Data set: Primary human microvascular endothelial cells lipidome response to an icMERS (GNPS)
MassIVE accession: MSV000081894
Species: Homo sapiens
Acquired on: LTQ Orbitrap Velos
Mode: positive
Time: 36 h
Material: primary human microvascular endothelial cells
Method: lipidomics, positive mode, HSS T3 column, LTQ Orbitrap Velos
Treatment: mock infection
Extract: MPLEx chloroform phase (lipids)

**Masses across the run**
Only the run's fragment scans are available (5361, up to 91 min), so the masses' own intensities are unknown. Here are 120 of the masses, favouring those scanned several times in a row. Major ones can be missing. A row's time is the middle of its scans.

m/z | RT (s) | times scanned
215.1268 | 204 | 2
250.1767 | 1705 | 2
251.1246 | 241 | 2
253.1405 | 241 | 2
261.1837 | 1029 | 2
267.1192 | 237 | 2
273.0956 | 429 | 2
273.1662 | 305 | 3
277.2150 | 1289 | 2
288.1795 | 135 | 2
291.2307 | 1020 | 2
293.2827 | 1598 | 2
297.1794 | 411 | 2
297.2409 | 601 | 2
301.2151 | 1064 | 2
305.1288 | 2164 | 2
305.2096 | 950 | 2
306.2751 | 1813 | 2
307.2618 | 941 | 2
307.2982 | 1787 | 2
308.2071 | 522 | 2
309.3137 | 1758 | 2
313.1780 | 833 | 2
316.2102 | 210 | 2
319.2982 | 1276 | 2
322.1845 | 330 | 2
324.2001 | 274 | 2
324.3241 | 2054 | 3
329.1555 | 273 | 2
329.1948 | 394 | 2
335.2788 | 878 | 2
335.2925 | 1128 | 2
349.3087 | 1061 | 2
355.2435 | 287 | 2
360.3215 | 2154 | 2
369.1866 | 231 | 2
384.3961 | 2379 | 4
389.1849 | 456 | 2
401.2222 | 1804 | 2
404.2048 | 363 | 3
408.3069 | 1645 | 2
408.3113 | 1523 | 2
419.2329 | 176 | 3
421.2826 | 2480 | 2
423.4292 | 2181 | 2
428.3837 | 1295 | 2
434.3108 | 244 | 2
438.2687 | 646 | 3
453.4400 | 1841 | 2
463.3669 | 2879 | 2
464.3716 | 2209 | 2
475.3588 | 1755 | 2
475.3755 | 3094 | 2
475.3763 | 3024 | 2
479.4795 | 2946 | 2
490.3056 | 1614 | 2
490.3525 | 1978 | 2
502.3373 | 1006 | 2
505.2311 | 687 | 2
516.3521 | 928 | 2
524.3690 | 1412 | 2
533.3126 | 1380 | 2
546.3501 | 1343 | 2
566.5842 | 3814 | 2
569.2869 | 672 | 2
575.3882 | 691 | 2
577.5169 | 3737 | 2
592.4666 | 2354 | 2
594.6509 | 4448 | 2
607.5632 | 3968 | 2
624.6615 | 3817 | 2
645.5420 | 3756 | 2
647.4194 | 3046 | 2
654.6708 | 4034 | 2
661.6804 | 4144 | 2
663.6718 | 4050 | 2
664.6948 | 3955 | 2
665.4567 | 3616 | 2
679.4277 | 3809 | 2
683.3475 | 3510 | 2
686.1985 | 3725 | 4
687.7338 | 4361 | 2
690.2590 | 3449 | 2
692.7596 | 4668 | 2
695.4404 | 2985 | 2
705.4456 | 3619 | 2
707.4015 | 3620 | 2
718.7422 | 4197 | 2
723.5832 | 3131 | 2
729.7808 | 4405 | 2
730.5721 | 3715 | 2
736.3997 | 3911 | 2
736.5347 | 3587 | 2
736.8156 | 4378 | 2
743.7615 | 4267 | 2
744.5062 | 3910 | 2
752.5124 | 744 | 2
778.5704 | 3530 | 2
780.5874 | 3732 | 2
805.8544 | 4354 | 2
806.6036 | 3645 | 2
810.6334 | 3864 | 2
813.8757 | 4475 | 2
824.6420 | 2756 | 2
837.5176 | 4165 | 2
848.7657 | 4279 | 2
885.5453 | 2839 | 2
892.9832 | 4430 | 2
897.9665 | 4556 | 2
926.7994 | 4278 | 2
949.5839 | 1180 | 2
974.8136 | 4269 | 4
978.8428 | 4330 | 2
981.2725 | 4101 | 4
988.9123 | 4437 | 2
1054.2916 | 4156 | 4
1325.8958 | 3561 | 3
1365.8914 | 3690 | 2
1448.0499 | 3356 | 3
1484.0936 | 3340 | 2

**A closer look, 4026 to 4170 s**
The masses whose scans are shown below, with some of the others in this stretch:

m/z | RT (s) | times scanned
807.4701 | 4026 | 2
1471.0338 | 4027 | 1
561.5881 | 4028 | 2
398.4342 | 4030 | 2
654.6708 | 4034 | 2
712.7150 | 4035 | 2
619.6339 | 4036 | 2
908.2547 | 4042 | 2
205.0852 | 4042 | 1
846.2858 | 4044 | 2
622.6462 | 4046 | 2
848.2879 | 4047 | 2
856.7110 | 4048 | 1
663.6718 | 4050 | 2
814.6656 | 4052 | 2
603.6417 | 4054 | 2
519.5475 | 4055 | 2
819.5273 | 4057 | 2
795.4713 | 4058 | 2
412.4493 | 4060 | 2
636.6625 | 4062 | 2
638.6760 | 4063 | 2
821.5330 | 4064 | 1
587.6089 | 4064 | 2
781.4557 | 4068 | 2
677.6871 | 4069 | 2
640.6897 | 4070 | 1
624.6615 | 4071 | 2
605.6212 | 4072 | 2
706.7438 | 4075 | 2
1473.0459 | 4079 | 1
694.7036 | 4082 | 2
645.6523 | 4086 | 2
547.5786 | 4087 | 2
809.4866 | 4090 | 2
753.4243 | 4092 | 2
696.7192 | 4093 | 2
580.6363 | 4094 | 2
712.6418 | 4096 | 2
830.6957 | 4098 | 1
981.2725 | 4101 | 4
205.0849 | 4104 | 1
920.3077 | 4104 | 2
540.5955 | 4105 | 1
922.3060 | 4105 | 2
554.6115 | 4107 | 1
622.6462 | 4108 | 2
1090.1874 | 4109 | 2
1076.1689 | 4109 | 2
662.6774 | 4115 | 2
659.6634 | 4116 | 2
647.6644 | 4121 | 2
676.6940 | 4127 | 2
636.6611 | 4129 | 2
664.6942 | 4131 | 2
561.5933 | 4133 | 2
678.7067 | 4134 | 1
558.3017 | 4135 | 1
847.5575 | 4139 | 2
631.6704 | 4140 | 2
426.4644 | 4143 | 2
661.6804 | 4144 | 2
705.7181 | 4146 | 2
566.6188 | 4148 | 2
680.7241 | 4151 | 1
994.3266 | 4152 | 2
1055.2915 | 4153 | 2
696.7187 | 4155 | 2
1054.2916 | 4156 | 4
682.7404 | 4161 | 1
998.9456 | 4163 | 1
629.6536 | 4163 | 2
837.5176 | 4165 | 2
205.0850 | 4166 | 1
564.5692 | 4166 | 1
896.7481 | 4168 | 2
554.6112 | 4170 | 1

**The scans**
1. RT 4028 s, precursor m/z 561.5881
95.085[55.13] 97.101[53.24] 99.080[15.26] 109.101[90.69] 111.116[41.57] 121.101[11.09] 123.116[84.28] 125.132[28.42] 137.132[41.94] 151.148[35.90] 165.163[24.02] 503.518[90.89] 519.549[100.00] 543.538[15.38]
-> Low-mass fragments fit 137.132 C10H17+, 123.116 C9H15+, 109.101 C8H13+, 97.101 C7H13+, 95.085 C7H11+. No confident formula. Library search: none.

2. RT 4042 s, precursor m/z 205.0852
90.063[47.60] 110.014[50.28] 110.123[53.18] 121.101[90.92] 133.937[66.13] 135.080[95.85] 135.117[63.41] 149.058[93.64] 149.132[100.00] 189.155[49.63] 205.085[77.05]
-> Ion formula probably C12H13O3+. This scan alone may not settle the call.

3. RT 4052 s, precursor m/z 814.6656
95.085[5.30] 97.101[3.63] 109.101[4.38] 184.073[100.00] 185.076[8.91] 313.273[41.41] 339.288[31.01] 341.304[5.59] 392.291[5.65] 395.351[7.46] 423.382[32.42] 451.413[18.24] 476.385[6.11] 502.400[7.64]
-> Ion formula C47H93NO7P+; adduct and structure open.

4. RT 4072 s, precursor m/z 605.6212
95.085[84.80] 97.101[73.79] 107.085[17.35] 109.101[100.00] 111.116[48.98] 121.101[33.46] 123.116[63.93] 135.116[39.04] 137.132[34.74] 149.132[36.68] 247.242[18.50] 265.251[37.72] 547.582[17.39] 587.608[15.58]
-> Ion C41H81O2+, likely [M+H]+ of C41H80O2; structure open.

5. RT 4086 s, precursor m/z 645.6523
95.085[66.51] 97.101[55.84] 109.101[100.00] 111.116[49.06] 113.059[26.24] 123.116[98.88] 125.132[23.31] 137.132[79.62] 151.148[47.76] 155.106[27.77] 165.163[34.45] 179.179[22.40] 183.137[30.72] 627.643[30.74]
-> Ion formula probably C44H85O2+.

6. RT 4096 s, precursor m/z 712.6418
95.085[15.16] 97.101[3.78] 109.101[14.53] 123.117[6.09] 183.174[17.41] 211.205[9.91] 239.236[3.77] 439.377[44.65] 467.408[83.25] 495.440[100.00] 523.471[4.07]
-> Lipid: TG 40:0 (C43H82O6, [M+NH4]+).

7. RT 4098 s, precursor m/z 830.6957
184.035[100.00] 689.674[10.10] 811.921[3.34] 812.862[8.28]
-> Ion formula probably C48H97NO7P+. This scan alone may not settle the call.

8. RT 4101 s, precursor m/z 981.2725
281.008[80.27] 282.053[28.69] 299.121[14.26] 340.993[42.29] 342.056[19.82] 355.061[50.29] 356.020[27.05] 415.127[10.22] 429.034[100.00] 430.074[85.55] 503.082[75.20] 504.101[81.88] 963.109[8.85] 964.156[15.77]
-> Likely siloxane background ion. This scan alone may not settle the call.

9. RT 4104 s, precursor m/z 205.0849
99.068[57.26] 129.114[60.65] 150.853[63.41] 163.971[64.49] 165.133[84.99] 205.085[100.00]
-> Ion formula probably C12H13O3+.

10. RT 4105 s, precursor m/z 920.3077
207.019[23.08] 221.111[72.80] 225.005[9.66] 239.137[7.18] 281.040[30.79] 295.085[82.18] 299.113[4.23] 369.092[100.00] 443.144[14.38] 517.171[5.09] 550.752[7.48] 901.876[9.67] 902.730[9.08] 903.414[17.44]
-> Likely siloxane background ion. This scan alone may not settle the call.

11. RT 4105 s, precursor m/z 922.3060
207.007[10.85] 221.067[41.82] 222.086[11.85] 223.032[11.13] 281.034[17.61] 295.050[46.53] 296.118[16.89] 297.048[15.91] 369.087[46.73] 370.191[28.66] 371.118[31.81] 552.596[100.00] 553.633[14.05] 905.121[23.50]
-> Likely siloxane background ion. This scan alone may not settle the call.

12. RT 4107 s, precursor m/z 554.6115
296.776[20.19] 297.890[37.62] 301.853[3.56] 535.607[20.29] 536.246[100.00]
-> Likely inorganic or metal-containing ion.

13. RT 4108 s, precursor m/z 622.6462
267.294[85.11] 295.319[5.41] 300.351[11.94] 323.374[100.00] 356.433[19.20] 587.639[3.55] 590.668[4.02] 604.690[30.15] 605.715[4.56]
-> Ion formula probably C41H84NO2+. This scan alone may not settle the call. Much of the strong signal is not assigned to this ion.

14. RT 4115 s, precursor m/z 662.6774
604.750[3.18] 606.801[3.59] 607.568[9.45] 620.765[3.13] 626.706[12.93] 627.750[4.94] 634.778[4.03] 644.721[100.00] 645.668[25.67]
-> Ion formula probably C44H88NO2+.

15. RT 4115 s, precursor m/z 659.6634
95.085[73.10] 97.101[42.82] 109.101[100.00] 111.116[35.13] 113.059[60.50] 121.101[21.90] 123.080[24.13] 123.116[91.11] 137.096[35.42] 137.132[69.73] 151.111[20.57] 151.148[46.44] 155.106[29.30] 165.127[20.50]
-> Ion formula probably C45H87O2+. This ion alone may not settle the call.

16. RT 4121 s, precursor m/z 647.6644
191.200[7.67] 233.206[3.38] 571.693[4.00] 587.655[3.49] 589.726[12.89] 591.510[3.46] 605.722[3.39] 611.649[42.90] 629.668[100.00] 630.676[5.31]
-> Likely inorganic or metal-containing ion.

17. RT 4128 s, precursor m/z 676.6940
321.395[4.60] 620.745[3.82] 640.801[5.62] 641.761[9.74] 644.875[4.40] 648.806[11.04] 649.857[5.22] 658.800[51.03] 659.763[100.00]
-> Ion formula probably C45H90NO2+. This scan alone may not settle the call. Much of the strong signal is not assigned to this ion.

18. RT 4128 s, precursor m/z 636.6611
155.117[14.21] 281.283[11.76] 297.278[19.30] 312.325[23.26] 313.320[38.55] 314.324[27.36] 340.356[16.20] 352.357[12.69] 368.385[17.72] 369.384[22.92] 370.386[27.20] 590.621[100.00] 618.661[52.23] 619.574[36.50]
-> Neutral losses: C2H6O to 590.621. Ion formula probably C42H86NO2+. This scan alone may not settle the call.

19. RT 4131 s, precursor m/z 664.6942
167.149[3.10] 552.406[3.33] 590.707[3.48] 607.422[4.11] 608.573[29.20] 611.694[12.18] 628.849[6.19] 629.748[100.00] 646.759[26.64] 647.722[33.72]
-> Ion formula C44H90NO2+; adduct and structure open. This scan alone may not settle the call. Much of the strong signal is not assigned to this ion.

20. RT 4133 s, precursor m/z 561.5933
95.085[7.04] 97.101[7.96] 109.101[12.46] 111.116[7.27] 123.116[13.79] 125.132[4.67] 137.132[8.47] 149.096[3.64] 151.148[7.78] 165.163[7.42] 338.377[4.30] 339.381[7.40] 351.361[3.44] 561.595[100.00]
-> Ion formula probably C39H77O+.
Possible structures for C39H76O [M+H]+ (probability): 0.35 nonatriacont-30-en-2-one, CCCCCCCCC=CCCCCCCCCCCCCCCCCCCCCCCCCCCCC(C)=O; 0.65 something else

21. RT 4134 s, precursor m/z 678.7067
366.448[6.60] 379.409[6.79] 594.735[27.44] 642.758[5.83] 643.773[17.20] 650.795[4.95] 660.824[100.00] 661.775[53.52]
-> Likely inorganic or metal-containing ion.

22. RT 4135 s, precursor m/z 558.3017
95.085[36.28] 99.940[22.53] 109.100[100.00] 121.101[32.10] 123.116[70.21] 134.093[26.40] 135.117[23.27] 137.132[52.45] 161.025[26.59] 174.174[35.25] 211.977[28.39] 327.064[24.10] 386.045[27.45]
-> Low-mass fragments fit 137.132 C10H17+, 123.116 C9H15+, 121.101 C9H13+, 109.100 C8H13+, 95.085 C7H11+. No confident formula. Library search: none.

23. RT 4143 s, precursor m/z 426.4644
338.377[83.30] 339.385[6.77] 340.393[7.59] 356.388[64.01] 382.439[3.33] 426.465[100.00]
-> Ion formula C28H60NO+; adduct and structure open.

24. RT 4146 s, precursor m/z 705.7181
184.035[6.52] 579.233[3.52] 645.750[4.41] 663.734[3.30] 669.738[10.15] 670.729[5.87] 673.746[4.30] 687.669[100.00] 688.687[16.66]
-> Ion formula probably C46H93N2O2+. This scan alone may not settle the call. Much of the strong signal is not assigned to this ion.

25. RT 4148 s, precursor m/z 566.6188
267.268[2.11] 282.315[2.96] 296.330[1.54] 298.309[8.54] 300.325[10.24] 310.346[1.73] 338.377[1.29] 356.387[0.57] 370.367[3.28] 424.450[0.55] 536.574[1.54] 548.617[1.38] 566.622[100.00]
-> Ion formula probably C38H80NO+. This scan alone may not settle the call.

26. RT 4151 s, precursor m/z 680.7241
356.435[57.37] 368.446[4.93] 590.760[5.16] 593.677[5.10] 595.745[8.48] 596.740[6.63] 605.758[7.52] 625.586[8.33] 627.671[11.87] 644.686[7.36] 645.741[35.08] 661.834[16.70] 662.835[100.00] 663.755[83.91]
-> Likely inorganic or metal-containing ion. This scan alone may not settle the call.

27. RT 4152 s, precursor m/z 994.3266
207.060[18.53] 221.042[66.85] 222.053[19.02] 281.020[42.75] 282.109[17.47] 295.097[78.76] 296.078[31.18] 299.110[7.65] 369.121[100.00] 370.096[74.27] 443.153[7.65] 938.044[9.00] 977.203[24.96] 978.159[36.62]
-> Likely siloxane background ion. This scan alone may not settle the call.

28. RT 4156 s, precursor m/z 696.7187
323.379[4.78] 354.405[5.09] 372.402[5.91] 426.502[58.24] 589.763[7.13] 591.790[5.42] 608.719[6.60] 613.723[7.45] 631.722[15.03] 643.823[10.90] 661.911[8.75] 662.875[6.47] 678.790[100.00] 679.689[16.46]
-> Likely inorganic or metal-containing ion.

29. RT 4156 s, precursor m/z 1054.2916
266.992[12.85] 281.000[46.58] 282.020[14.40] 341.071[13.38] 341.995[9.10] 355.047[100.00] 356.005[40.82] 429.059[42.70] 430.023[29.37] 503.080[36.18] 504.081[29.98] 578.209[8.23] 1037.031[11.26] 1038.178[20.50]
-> Likely siloxane background ion. This scan alone may not settle the call.

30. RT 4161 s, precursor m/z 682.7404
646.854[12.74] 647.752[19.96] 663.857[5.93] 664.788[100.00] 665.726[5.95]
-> Likely inorganic or metal-containing ion. This scan alone may not settle the call.

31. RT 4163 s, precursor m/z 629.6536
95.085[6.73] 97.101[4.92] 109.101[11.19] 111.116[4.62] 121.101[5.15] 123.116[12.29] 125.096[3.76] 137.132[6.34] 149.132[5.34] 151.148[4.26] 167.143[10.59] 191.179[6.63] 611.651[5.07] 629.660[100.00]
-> Ion formula probably C44H85O+.

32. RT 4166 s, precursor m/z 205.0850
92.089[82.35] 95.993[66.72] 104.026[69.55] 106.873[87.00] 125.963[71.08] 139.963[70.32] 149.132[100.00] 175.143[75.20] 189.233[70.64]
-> Ion formula probably C12H13O3+.

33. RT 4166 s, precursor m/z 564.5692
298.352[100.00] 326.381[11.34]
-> Ion formula probably C37H74NO2+. Much of the strong signal is not assigned to this ion.

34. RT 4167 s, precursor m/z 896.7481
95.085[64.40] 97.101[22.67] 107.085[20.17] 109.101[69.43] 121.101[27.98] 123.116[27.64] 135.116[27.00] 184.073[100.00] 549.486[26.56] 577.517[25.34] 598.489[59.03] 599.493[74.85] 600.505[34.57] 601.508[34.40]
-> Low-mass fragments fit 135.116 C10H15+, 123.116 C9H15+, 121.101 C9H13+, 109.101 C8H13+, 95.085 C7H11+. No confident formula. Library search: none.

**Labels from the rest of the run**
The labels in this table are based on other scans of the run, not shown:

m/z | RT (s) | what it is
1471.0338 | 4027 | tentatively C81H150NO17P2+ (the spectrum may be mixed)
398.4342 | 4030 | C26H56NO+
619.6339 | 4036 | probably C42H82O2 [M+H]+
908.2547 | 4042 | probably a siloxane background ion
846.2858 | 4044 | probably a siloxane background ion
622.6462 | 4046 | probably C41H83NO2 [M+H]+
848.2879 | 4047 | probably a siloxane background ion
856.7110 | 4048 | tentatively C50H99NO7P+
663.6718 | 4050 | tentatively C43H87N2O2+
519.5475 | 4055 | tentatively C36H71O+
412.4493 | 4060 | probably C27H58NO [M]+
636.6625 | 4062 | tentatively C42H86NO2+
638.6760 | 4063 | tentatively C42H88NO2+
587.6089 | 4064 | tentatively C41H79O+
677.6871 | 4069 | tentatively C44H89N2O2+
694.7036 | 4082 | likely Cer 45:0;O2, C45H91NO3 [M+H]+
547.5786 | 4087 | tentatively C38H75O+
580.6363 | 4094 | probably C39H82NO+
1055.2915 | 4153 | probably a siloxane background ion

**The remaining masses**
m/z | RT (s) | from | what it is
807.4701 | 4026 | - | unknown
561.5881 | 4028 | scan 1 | unknown
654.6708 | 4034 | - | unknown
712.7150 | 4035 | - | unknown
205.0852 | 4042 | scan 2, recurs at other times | tentatively C12H13O3+ (perhaps background, or a peak's tail)
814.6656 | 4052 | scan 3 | C47H93NO7P+
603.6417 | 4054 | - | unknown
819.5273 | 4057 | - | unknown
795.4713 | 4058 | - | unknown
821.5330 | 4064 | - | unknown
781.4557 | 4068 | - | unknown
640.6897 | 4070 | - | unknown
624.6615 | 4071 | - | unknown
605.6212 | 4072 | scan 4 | probably C41H80O2 [M+H]+
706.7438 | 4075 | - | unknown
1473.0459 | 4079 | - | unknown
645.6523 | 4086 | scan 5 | tentatively C44H85O2+
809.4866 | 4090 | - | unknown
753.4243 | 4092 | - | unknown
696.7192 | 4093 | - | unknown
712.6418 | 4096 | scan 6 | TG 40:0, C43H82O6 [M+NH4]+
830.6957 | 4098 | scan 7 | tentatively C48H97NO7P+
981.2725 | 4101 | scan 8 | probably a siloxane background ion
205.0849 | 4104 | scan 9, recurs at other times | tentatively C12H13O3+ (perhaps background, or a peak's tail)
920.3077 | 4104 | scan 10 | probably a siloxane background ion
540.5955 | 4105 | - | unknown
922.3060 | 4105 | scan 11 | probably a siloxane background ion
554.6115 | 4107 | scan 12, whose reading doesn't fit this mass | unknown
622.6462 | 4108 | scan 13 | tentatively C41H84NO2+ (the spectrum may be mixed)
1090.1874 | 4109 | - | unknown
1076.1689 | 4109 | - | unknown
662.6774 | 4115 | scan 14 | tentatively C44H88NO2+
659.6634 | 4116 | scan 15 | tentatively C45H87O2+
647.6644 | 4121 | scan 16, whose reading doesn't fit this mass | unknown
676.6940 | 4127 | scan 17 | tentatively C45H90NO2+ (the spectrum may be mixed)
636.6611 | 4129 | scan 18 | tentatively C42H86NO2+
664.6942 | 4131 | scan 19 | probably C44H90NO2+ (the spectrum may be mixed)
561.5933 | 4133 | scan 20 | tentatively C39H77O+
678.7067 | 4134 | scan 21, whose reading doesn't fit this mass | unknown
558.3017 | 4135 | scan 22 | unknown
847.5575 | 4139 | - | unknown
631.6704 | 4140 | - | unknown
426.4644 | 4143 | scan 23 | C28H60NO+
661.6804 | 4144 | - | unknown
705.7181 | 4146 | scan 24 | tentatively C46H93N2O2+ (the spectrum may be mixed)
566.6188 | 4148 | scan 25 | tentatively C38H80NO+
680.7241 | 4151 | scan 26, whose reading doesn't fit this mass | unknown
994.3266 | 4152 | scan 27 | probably a siloxane background ion
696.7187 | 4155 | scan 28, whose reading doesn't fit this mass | unknown
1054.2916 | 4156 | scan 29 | probably a siloxane background ion
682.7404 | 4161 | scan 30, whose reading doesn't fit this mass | unknown
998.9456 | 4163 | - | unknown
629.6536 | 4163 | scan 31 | tentatively C44H85O+
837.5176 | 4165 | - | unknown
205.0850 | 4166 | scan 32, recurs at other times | tentatively C12H13O3+ (perhaps background, or a peak's tail)
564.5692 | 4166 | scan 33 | tentatively C37H74NO2+ (the spectrum may be mixed)
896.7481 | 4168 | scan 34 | unknown
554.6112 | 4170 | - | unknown